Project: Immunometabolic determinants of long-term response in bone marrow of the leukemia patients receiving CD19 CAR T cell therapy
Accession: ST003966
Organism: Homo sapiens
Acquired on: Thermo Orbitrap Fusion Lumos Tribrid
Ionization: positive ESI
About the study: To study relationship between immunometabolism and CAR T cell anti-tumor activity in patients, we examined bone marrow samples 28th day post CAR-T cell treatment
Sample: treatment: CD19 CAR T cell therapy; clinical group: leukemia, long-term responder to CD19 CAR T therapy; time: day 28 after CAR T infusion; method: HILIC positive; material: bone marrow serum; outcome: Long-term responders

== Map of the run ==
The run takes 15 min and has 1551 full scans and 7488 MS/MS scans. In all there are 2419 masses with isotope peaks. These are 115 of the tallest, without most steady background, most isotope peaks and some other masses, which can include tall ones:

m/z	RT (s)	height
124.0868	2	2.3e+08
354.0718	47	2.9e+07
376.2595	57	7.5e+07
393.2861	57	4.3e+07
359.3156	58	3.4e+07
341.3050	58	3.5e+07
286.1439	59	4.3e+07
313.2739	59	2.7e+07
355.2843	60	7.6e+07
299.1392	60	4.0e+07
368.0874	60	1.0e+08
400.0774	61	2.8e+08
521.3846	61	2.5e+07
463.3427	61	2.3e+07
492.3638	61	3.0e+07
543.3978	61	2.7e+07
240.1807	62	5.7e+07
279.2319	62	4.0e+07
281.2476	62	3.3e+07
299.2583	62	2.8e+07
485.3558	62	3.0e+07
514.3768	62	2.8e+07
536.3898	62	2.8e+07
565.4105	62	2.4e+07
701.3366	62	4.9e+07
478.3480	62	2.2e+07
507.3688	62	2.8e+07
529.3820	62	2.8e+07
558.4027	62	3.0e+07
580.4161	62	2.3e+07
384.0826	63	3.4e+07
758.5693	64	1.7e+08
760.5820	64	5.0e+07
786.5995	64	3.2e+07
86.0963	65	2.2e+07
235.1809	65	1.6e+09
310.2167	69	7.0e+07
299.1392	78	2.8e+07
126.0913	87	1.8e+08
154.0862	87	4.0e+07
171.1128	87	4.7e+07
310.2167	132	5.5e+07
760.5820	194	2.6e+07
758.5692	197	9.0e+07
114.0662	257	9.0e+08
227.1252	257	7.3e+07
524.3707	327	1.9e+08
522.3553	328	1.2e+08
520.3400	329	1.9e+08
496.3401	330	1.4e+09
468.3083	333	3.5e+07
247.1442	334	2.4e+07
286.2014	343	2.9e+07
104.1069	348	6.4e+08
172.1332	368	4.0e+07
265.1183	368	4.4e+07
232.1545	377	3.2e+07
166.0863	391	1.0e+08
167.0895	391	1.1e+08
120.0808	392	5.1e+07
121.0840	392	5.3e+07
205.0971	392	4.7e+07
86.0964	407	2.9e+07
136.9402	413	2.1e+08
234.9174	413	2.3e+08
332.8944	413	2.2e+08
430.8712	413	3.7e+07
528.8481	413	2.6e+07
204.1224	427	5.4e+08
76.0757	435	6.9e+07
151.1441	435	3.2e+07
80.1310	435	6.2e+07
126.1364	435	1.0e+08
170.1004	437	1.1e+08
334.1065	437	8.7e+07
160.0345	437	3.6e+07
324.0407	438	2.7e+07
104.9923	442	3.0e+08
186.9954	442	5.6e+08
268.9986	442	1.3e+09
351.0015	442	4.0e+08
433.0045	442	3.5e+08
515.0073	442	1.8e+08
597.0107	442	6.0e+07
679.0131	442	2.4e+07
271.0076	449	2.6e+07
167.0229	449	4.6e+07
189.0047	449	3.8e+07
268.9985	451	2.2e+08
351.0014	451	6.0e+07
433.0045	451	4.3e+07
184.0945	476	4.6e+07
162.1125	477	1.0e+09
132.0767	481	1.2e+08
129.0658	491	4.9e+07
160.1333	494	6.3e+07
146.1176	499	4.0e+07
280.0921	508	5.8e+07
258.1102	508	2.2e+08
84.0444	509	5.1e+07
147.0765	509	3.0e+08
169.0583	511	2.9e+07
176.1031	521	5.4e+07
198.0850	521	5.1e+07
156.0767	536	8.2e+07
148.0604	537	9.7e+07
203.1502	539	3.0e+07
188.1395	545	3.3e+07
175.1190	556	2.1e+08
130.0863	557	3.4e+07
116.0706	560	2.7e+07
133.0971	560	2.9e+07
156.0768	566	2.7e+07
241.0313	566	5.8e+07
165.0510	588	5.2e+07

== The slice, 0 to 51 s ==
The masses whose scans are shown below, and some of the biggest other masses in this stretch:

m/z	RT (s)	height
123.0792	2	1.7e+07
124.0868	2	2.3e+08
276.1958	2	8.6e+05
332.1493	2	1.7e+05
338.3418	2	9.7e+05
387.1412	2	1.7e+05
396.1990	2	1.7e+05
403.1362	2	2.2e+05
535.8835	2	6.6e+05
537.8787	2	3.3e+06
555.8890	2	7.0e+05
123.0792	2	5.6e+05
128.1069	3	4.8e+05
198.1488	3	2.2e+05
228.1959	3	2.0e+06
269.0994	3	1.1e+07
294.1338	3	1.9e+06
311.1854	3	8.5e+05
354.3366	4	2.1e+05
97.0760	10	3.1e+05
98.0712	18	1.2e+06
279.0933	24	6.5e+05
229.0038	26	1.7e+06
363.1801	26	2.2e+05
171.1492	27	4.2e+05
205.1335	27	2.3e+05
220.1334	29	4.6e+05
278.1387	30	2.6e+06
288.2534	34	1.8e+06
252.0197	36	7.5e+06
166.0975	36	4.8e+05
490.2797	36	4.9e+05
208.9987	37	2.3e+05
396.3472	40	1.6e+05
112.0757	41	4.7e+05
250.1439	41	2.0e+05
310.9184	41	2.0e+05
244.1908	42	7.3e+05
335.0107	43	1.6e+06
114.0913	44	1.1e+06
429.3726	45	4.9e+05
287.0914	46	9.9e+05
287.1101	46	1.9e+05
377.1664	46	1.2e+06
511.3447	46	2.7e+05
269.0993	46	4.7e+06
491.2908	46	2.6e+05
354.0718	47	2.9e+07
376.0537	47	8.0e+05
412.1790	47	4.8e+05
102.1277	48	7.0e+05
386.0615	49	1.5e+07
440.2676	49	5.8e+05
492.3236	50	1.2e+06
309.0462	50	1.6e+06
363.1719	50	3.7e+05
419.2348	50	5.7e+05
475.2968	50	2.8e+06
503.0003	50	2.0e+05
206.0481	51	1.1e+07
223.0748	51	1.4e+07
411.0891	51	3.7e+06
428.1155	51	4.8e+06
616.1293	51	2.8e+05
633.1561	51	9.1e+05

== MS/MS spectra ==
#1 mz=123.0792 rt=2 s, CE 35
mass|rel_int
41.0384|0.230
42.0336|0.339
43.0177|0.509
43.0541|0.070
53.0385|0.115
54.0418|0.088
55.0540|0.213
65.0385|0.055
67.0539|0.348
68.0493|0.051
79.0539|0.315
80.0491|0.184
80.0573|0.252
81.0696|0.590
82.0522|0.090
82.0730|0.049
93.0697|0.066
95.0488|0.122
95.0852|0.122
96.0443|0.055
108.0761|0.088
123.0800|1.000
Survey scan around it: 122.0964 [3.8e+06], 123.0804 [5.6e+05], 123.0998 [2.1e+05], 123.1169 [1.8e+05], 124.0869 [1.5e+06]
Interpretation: Tentative composition C8H11O+. The spectrum may be mixed.
Assigned peaks:
41.0384 = C3H5+ loss of C5H6O
43.0177 = C2H3O+ loss of C6H8
43.0541 = C3H7+ loss of C5H4O
53.0385 = C4H5+ loss of C4H6O
55.0540 = C4H7+ loss of C4H4O
65.0385 = C5H5+ loss of C3H6O
67.0539 = C5H7+ loss of C3H4O
79.0539 = C6H7+ loss of C2H4O
81.0696 = C6H9+ loss of C2H2O
93.0697 = C7H9+ loss of CH2O
95.0488 = C6H7O+ loss of C2H4
95.0852 = C7H11+ loss of CO
123.0800 = C8H11O+ (precursor)

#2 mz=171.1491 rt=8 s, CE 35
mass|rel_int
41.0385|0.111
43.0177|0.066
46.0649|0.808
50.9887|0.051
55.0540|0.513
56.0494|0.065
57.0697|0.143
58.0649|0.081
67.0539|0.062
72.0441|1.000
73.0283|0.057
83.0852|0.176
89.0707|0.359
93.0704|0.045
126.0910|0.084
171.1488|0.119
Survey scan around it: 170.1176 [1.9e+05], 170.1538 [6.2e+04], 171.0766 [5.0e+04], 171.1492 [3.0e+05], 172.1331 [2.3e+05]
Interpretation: [M+H]+ of C9H18N2O: 3-Cyclohexyl-1,1-dimethylurea, CN(C)C(=O)NC1CCCCC1, or an isomer much like it.
Ranked candidates for C9H18N2O [M+H]+:
45% 3-Cyclohexyl-1,1-dimethylurea, CN(C)C(=O)NC1CCCCC1
55% something else
Assigned peaks:
41.0385 = C3H5+
43.0177 = C2H3O+
46.0649 = C2H8N+
55.0540 = C4H7+
56.0494 = C3H6N+
57.0697 = C4H9+
58.0649 = C3H8N+
67.0539 = C5H7+
72.0441 = C3H6NO+ loss of C6H13N
83.0852 = C6H11+ loss of C3H8N2O
89.0707 = C3H9N2O+ loss of C6H10
93.0704 = C7H9+
126.0910 = C7H12NO+ loss of C2H7N
171.1488 = C9H19N2O+ (precursor)

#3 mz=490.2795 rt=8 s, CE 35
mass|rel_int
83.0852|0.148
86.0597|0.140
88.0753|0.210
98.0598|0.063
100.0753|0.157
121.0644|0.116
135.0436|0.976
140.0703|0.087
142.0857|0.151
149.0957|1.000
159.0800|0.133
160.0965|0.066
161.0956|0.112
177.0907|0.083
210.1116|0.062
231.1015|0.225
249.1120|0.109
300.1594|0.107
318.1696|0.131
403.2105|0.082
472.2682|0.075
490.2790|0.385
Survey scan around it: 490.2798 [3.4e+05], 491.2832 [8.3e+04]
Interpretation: Composition C27H40NO7+; not identified further.
Assigned peaks:
83.0852 = C6H11+
86.0597 = C4H8NO+
88.0753 = C4H10NO+
98.0598 = C5H8NO+
100.0753 = C5H10NO+
121.0644 = C8H9O+
135.0436 = C8H7O2+
140.0703 = C7H10NO2+
142.0857 = C7H12NO2+
149.0957 = C10H13O+
159.0800 = C11H11O+
160.0965 = C7H14NO3+
161.0956 = C11H13O+
177.0907 = C11H13O2+
210.1116 = C11H16NO3+
231.1015 = C14H15O3+
249.1120 = C14H17O4+
318.1696 = C18H24NO4+
403.2105 = C23H31O6+ loss of C4H9NO
472.2682 = C27H38NO6+ loss of H2O
490.2790 = C27H40NO7+ (precursor)

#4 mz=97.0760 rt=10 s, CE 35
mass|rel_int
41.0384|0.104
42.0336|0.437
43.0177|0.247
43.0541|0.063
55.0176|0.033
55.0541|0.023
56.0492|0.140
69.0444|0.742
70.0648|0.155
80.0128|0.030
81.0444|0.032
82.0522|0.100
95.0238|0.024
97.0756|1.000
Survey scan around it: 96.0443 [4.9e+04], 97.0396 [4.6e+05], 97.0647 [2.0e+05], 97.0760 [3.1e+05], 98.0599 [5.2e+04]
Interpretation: Likely formula C5H8N2 ([M+H]+, ion C5H9N2+).
Assigned peaks:
41.0384 = C3H5+ loss of C2H4N2
42.0336 = C2H4N+ loss of C3H5N
43.0541 = C3H7+ loss of C2H2N2
56.0492 = C3H6N+ loss of C2H3N
69.0444 = C3H5N2+ loss of C2H4
70.0648 = C4H8N+ loss of HCN
81.0444 = C4H5N2+ loss of CH4
97.0756 = C5H9N2+ (precursor)

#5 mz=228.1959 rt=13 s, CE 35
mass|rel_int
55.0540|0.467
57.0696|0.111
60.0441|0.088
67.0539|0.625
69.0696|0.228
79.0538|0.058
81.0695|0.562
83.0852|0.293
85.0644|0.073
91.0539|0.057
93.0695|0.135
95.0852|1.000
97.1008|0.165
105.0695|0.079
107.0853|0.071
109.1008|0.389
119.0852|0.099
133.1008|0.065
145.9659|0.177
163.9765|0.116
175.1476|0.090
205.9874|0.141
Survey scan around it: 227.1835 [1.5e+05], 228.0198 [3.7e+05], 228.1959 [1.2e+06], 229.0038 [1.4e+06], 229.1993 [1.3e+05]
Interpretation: Composition C13H26NO2+; not identified further.
Assigned peaks:
55.0540 = C4H7+
57.0696 = C4H9+
60.0441 = C2H6NO+
67.0539 = C5H7+
69.0696 = C5H9+
79.0538 = C6H7+
81.0695 = C6H9+
83.0852 = C6H11+
85.0644 = C5H9O+
91.0539 = C7H7+
93.0695 = C7H9+
95.0852 = C7H11+
97.1008 = C7H13+
105.0695 = C8H9+
107.0853 = C8H11+
109.1008 = C8H13+
119.0852 = C9H11+
133.1008 = C10H13+
175.1476 = C13H19+ loss of 2 H2O + NH3

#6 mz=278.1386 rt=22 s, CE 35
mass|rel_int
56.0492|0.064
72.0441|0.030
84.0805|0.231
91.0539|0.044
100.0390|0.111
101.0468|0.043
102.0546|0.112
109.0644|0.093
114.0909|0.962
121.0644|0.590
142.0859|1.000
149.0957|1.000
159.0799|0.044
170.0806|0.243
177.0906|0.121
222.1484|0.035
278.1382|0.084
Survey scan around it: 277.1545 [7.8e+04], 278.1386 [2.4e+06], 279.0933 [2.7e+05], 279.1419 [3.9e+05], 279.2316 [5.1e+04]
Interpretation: Composition C15H20NO4+; not identified further.
Assigned peaks:
56.0492 = C3H6N+
84.0805 = C5H10N+
91.0539 = C7H7+
100.0390 = C4H6NO2+
102.0546 = C4H8NO2+
109.0644 = C7H9O+
114.0909 = C6H12NO+
121.0644 = C8H9O+
142.0859 = C7H12NO2+
149.0957 = C10H13O+
159.0799 = C11H11O+
170.0806 = C8H12NO3+
177.0906 = C11H13O2+
278.1382 = C15H20NO4+ (precursor)

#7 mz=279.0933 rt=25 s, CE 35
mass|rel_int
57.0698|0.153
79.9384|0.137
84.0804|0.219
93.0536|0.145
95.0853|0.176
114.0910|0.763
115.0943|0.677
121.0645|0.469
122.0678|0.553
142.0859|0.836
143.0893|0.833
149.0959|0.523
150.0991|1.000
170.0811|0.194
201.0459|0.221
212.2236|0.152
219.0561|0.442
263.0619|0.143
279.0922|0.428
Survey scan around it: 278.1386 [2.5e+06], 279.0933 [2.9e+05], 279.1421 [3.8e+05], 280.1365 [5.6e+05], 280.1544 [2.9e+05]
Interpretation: Low-mass fragments fit 142.0859 C7H12NO2+, 121.0645 C8H9O+, 114.0910 C6H12NO+, 95.0853 C7H11+, 84.0804 C5H10N+, 57.0698 C4H9+. Often a marker: 84.0804 (lysine or pipecolate immonium); isomers are possible. No formula scored well. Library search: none. The spectrum may be mixed.

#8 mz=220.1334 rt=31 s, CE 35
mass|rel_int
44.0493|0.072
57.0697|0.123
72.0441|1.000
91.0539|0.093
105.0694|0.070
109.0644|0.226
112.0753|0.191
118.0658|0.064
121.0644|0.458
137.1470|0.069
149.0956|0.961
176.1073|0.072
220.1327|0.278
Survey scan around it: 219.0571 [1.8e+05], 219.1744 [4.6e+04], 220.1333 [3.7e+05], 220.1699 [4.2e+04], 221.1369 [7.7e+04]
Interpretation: Composition C13H18NO2+; not identified further.
Assigned peaks:
44.0493 = C2H6N+
57.0697 = C4H9+
72.0441 = C3H6NO+
91.0539 = C7H7+
105.0694 = C8H9+
109.0644 = C7H9O+
112.0753 = C6H10NO+
121.0644 = C8H9O+ loss of C5H9NO
149.0956 = C10H13O+ loss of C3H5NO
176.1073 = C11H14NO+ loss of C2H4O
220.1327 = C13H18NO2+ (precursor)

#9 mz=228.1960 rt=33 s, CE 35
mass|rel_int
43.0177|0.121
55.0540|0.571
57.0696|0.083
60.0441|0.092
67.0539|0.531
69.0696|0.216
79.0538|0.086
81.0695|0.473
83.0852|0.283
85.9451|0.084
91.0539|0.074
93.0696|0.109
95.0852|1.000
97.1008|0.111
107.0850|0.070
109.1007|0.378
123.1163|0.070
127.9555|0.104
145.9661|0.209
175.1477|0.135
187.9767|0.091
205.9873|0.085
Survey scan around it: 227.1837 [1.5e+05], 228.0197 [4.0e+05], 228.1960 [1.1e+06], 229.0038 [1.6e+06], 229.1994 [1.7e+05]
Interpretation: Composition C13H26NO2+; not identified further.
Assigned peaks:
43.0177 = C2H3O+
55.0540 = C4H7+
57.0696 = C4H9+
60.0441 = C2H6NO+
67.0539 = C5H7+
69.0696 = C5H9+
79.0538 = C6H7+
81.0695 = C6H9+
83.0852 = C6H11+
91.0539 = C7H7+
93.0696 = C7H9+
95.0852 = C7H11+
97.1008 = C7H13+
107.0850 = C8H11+
109.1007 = C8H13+
123.1163 = C9H15+
175.1477 = C13H19+ loss of 2 H2O + NH3

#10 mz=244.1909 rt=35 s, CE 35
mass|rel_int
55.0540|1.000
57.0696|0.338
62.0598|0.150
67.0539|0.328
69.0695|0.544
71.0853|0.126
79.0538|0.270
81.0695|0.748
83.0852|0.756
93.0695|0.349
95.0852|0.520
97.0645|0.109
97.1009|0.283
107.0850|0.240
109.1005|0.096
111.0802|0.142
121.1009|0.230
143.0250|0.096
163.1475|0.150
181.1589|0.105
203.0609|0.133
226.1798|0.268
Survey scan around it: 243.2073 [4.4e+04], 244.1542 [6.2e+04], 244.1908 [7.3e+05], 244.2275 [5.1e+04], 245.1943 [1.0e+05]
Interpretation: Likely formula C13H25NO3 ([M+H]+, ion C13H26NO3+).
Assigned peaks:
55.0540 = C4H7+
57.0696 = C4H9+
62.0598 = C2H8NO+
67.0539 = C5H7+
69.0695 = C5H9+
71.0853 = C5H11+
79.0538 = C6H7+
81.0695 = C6H9+
83.0852 = C6H11+
93.0695 = C7H9+
95.0852 = C7H11+
97.0645 = C6H9O+
97.1009 = C7H13+
107.0850 = C8H11+
109.1005 = C8H13+
111.0802 = C7H11O+
121.1009 = C9H13+
163.1475 = C12H19+
181.1589 = C12H21O+ loss of CH5NO2
226.1798 = C13H24NO2+ loss of H2O

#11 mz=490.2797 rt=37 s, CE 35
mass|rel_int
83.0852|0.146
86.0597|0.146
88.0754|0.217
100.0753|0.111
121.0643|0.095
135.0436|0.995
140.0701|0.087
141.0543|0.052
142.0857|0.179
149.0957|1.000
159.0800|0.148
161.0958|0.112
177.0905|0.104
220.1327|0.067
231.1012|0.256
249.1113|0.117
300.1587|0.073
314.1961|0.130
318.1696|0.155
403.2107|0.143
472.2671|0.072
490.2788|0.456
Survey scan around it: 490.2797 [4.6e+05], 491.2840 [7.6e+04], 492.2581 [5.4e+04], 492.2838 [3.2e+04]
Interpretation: Composition C27H40NO7+; not identified further.
Assigned peaks:
83.0852 = C6H11+
86.0597 = C4H8NO+
88.0754 = C4H10NO+
100.0753 = C5H10NO+
121.0643 = C8H9O+
135.0436 = C8H7O2+
140.0701 = C7H10NO2+
141.0543 = C7H9O3+
142.0857 = C7H12NO2+
149.0957 = C10H13O+
159.0800 = C11H11O+
161.0958 = C11H13O+
177.0905 = C11H13O2+
220.1327 = C13H18NO2+
231.1012 = C14H15O3+
249.1113 = C14H17O4+
300.1587 = C18H22NO3+
314.1961 = C16H28NO5+
318.1696 = C18H24NO4+
403.2107 = C23H31O6+ loss of C4H9NO
472.2671 = C27H38NO6+ loss of H2O
490.2788 = C27H40NO7+ (precursor)

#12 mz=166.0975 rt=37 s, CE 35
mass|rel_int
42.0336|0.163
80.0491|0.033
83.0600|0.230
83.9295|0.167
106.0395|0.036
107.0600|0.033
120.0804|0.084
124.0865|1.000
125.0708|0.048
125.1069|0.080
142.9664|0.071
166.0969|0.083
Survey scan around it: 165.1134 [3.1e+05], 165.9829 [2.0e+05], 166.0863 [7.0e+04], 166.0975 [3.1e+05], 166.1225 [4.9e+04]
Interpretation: Likely formula C8H11N3O ([M+H]+, ion C8H12N3O+).
Assigned peaks:
42.0336 = C2H4N+
83.0600 = C4H7N2+ loss of C4H5NO
124.0865 = C6H10N3+ loss of C2H2O
125.0708 = C6H9N2O+ loss of C2H3N
166.0969 = C8H12N3O+ (precursor)

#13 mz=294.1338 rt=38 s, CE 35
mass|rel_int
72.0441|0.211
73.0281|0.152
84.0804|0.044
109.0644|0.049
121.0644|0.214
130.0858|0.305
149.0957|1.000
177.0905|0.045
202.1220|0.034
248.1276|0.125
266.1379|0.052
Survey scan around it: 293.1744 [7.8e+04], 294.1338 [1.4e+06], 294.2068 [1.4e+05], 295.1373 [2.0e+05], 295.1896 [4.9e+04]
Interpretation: Likely formula C15H19NO5 ([M+H]+, ion C15H20NO5+).
Assigned peaks:
72.0441 = C3H6NO+
73.0281 = C3H5O2+
84.0804 = C5H10N+
109.0644 = C7H9O+
121.0644 = C8H9O+
130.0858 = C6H12NO2+
149.0957 = C10H13O+
177.0905 = C11H13O2+
248.1276 = C14H18NO3+ loss of CH2O2
266.1379 = C14H20NO4+ loss of CO

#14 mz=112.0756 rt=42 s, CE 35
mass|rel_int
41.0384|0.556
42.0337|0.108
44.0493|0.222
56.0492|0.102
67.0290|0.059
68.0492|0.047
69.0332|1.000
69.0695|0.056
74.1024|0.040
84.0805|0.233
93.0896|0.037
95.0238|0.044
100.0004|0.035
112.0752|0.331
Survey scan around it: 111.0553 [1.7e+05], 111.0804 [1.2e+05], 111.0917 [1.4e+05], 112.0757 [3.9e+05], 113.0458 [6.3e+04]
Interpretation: Composition C6H10NO+; not identified further.
Assigned peaks:
41.0384 = C3H5+ loss of C3H5NO
42.0337 = C2H4N+ loss of C4H6O
44.0493 = C2H6N+ loss of C4H4O
56.0492 = C3H6N+ loss of C3H4O
68.0492 = C4H6N+ loss of C2H4O
69.0332 = C4H5O+ loss of C2H5N
69.0695 = C5H9+ loss of HNCO
84.0805 = C5H10N+ loss of CO
112.0752 = C6H10NO+ (precursor)

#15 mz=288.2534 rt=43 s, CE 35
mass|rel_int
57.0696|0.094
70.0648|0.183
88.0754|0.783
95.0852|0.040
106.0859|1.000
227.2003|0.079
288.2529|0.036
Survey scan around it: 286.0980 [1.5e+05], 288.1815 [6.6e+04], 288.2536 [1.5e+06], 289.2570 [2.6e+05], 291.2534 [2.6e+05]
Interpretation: Putatively Lauryl diethanolamide (C16H33NO3, [M+H]+): CCCCCCCCCCCC(=O)N(CCO)CCO Chain, branch and double-bond positions are not determined.
Assigned peaks:
57.0696 = C4H9+
70.0648 = C4H8N+
88.0754 = C4H10NO+
95.0852 = C7H11+
106.0859 = C4H12NO2+
227.2003 = C14H27O2+ loss of C2H7NO
288.2529 = C16H34NO3+ (precursor)

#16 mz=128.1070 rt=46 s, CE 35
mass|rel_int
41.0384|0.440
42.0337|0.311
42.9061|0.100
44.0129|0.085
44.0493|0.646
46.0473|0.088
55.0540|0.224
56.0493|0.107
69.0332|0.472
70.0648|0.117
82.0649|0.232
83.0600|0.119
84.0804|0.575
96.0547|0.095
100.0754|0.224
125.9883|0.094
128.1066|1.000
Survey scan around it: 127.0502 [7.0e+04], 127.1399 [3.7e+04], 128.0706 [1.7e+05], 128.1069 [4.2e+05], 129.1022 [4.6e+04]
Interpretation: Composition C7H14NO+; not identified further.
Ranked candidates for C7H14NO [M]+:
15% 1,1-dimethylpyrrolidin-1-ium-2-carbaldehyde, C[N+]1(C)CCCC1C=O
4% 1-ethyl-1-methylpyrrolidin-1-ium-2-one, CC[N+]1(C)CCCC1=O
81% something else
Assigned peaks:
41.0384 = C3H5+ loss of C4H9NO
42.0337 = C2H4N+ loss of C5H10O
44.0129 = CH2NO+ loss of C6H12
44.0493 = C2H6N+ loss of C5H8O
55.0540 = C4H7+ loss of C3H7NO
56.0493 = C3H6N+ loss of C4H8O
69.0332 = C4H5O+ loss of C3H9N
70.0648 = C4H8N+ loss of C3H6O
82.0649 = C5H8N+ loss of C2H6O
84.0804 = C5H10N+ loss of C2H4O
100.0754 = C5H10NO+ loss of C2H4
128.1066 = C7H14NO+ (precursor)

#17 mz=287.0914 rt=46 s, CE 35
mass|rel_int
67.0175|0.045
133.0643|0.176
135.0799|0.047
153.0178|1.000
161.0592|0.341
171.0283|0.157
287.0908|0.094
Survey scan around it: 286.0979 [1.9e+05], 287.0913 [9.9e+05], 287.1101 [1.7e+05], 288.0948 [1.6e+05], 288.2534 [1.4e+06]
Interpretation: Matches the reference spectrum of isosakuranetin. Formula C16H14O5, ion [M+H]+, structure COc1ccc(C2CC(=O)c3c(O)cc(O)cc3O2)cc1.
Assigned peaks:
67.0175 = C4H3O+
133.0643 = C9H9O+
135.0799 = C9H11O+
153.0178 = C7H5O4+
161.0592 = C10H9O2+
171.0283 = C7H7O5+
287.0908 = C16H15O5+ (precursor)

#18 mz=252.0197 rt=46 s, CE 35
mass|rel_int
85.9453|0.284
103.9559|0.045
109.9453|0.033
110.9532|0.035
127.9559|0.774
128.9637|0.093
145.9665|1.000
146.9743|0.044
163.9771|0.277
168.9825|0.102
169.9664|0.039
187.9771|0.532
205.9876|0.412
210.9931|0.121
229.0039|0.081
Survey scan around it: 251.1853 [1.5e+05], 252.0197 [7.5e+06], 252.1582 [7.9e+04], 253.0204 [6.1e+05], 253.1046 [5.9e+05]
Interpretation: Likely inorganic or metal-containing ion.

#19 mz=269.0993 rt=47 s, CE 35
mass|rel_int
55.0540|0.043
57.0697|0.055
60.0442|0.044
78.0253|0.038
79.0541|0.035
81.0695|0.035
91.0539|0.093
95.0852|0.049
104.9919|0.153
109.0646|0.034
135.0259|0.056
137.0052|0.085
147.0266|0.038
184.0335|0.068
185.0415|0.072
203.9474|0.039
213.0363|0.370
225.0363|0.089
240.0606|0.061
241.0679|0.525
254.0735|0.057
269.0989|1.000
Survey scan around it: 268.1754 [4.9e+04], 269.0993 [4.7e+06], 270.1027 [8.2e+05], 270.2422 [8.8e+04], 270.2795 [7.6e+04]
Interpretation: [M+H]+ of C17H16OS; probably 2,4-Diethyl-thioxanthen-9-one, CCc1cc(CC)c2sc3ccccc3c(=O)c2c1 or a near isomer.
Ranked candidates for C17H16OS [M+H]+:
44% 2,4-Diethyl-thioxanthen-9-one, CCc1cc(CC)c2sc3ccccc3c(=O)c2c1
56% something else
Assigned peaks:
55.0540 = C4H7+
57.0697 = C4H9+
79.0541 = C6H7+
81.0695 = C6H9+
91.0539 = C7H7+
95.0852 = C7H11+
109.0646 = C7H9O+
135.0259 = C8H7S+
137.0052 = C7H5OS+
147.0266 = C9H7S+
184.0335 = C12H8S+•
185.0415 = C12H9S+ loss of C5H8O
213.0363 = C13H9OS+ loss of C4H8
225.0363 = C14H9OS+ loss of C3H8
241.0679 = C15H13OS+ loss of C2H4
269.0989 = C17H17OS+ (precursor)

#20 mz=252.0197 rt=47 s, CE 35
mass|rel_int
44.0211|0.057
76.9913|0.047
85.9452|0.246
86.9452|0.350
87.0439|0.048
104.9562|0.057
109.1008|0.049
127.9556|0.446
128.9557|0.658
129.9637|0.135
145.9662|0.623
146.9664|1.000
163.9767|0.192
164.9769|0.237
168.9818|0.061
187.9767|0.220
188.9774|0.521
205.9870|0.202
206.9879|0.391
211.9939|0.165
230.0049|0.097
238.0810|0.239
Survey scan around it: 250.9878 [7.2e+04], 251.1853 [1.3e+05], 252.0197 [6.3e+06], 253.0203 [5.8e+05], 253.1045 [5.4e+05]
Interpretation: Likely inorganic or metal-containing ion.

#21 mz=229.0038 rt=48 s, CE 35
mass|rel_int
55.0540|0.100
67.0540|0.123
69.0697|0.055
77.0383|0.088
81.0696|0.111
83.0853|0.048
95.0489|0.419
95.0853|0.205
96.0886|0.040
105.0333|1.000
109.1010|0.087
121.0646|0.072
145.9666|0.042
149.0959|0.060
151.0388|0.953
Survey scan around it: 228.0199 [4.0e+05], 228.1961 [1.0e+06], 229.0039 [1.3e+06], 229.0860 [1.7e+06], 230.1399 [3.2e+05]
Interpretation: No formula scored well. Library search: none. The spectrum may be mixed.

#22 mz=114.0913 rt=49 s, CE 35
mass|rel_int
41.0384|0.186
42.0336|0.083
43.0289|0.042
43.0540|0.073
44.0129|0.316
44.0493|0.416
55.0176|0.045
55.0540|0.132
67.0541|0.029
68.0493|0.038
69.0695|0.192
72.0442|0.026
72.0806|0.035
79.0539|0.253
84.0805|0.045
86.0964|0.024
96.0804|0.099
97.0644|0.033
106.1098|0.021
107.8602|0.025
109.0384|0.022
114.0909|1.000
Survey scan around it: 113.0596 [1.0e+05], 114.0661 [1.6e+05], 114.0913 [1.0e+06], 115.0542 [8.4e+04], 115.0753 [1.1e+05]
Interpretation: Composition C6H12NO+; not identified further.
Assigned peaks:
41.0384 = C3H5+ loss of C3H7NO
42.0336 = C2H4N+ loss of C4H8O
43.0540 = C3H7+ loss of C3H5NO
44.0129 = CH2NO+ loss of C5H10
44.0493 = C2H6N+ loss of C4H6O
55.0176 = C3H3O+ loss of C3H9N
55.0540 = C4H7+ loss of C2H5NO
67.0541 = C5H7+ loss of CH5NO
68.0493 = C4H6N+ loss of C2H6O
69.0695 = C5H9+ loss of CH3NO
72.0442 = C3H6NO+ loss of C3H6
72.0806 = C4H10N+ loss of C2H2O
79.0539 = C6H7+ loss of H2O + NH3
84.0805 = C5H10N+ loss of CH2O
86.0964 = C5H12N+ loss of CO
96.0804 = C6H10N+ loss of H2O
97.0644 = C6H9O+ loss of NH3
114.0909 = C6H12NO+ (precursor)

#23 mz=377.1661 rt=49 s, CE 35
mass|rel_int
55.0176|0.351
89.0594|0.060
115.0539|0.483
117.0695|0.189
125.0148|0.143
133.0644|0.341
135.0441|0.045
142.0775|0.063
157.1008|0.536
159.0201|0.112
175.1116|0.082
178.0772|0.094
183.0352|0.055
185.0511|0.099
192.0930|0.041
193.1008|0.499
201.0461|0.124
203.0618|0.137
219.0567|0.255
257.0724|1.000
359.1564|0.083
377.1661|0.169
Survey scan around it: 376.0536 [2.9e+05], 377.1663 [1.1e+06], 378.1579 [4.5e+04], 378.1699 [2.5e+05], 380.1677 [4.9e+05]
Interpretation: Tentative composition C24H26O2P+.

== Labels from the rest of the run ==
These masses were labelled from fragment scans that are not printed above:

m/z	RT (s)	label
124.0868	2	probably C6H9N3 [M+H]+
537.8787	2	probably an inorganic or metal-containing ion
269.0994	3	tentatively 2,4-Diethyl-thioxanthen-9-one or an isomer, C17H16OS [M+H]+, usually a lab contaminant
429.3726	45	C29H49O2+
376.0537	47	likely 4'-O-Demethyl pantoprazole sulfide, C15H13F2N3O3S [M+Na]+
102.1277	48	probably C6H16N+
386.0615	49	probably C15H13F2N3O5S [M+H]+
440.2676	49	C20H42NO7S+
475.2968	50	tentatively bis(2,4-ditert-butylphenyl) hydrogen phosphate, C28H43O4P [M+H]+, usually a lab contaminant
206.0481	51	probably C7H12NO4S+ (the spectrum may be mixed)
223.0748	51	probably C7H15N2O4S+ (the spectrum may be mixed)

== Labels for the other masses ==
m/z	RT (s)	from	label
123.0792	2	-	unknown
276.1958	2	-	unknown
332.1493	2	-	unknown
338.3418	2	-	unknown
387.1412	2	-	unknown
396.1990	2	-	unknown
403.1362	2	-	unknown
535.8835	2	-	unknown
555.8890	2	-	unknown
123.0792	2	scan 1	tentatively C8H11O+ (the spectrum may be mixed)
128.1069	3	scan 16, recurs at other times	C7H14NO+ (perhaps background, or a peak's tail)
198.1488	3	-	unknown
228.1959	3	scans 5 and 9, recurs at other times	C13H26NO2+ (perhaps background, or a peak's tail)
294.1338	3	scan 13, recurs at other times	probably C15H19NO5 [M+H]+ (perhaps background, or a peak's tail)
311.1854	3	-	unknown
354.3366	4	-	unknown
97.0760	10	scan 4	probably C5H8N2 [M+H]+
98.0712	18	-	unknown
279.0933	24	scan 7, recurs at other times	unknown (perhaps background, or a peak's tail)
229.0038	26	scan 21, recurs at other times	unknown (perhaps background, or a peak's tail)
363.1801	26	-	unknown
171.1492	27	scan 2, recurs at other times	3-Cyclohexyl-1,1-dimethylurea or an isomer, C9H18N2O [M+H]+ (perhaps background, or a peak's tail)
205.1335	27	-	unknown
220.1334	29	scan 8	C13H18NO2+
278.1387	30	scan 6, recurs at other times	C15H20NO4+ (perhaps background, or a peak's tail)
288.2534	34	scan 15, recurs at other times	putatively Lauryl diethanolamide or an isomer, C16H33NO3 [M+H]+, usually a lab contaminant (perhaps background, or a peak's tail)
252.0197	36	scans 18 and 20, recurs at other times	probably an inorganic or metal-containing ion (perhaps background, or a peak's tail)
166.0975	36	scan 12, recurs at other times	probably C8H11N3O [M+H]+ (perhaps background, or a peak's tail)
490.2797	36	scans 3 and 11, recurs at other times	C27H40NO7+ (perhaps background, or a peak's tail)
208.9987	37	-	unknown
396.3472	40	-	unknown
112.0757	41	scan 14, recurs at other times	C6H10NO+ (perhaps background, or a peak's tail)
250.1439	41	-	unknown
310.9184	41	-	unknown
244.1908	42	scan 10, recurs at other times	probably C13H25NO3 [M+H]+ (perhaps background, or a peak's tail)
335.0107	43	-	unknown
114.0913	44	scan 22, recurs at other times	C6H12NO+ (perhaps background, or a peak's tail)
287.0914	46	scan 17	putatively isosakuranetin, C16H14O5 [M+H]+
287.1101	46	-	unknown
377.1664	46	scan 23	tentatively C24H26O2P+
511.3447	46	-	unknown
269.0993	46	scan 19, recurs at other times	likely 2,4-Diethyl-thioxanthen-9-one or an isomer, C17H16OS [M+H]+, usually a lab contaminant (perhaps background, or a peak's tail)
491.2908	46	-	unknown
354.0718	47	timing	probably [M+H]+ of the molecule that gives 376.0537 (likely 4'-O-Demethyl pantoprazole sulfide)
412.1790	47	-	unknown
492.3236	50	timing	probably [M+NH4]+ of the molecule that gives 475.2968 (C28H43O4P), usually a lab contaminant
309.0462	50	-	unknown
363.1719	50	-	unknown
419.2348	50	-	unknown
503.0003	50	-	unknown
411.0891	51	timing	probably [2M+H]+ of the molecule that gives 206.0481 (C7H11NO4S)
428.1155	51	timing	probably [2M+NH4]+ of the molecule that gives 206.0481 (C7H11NO4S)
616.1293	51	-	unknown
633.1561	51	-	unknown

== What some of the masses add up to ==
- At 47 s, 2 masses probably come from one molecule, likely 4'-O-Demethyl pantoprazole sulfide (C15H13F2N3O3S): 376.0537 [M+Na]+ and 354.0718 [M+H]+.
- At 50 s, 2 masses probably come from one molecule, tentatively bis(2,4-ditert-butylphenyl) hydrogen phosphate (C28H43O4P), usually a lab contaminant: 475.2968 [M+H]+ and 492.3236 [M+NH4]+.
- At 51 s, 3 masses probably come from one molecule, C7H11NO4S: 206.0481 [M+H]+, 411.0891 [2M+H]+ and 428.1155 [2M+NH4]+.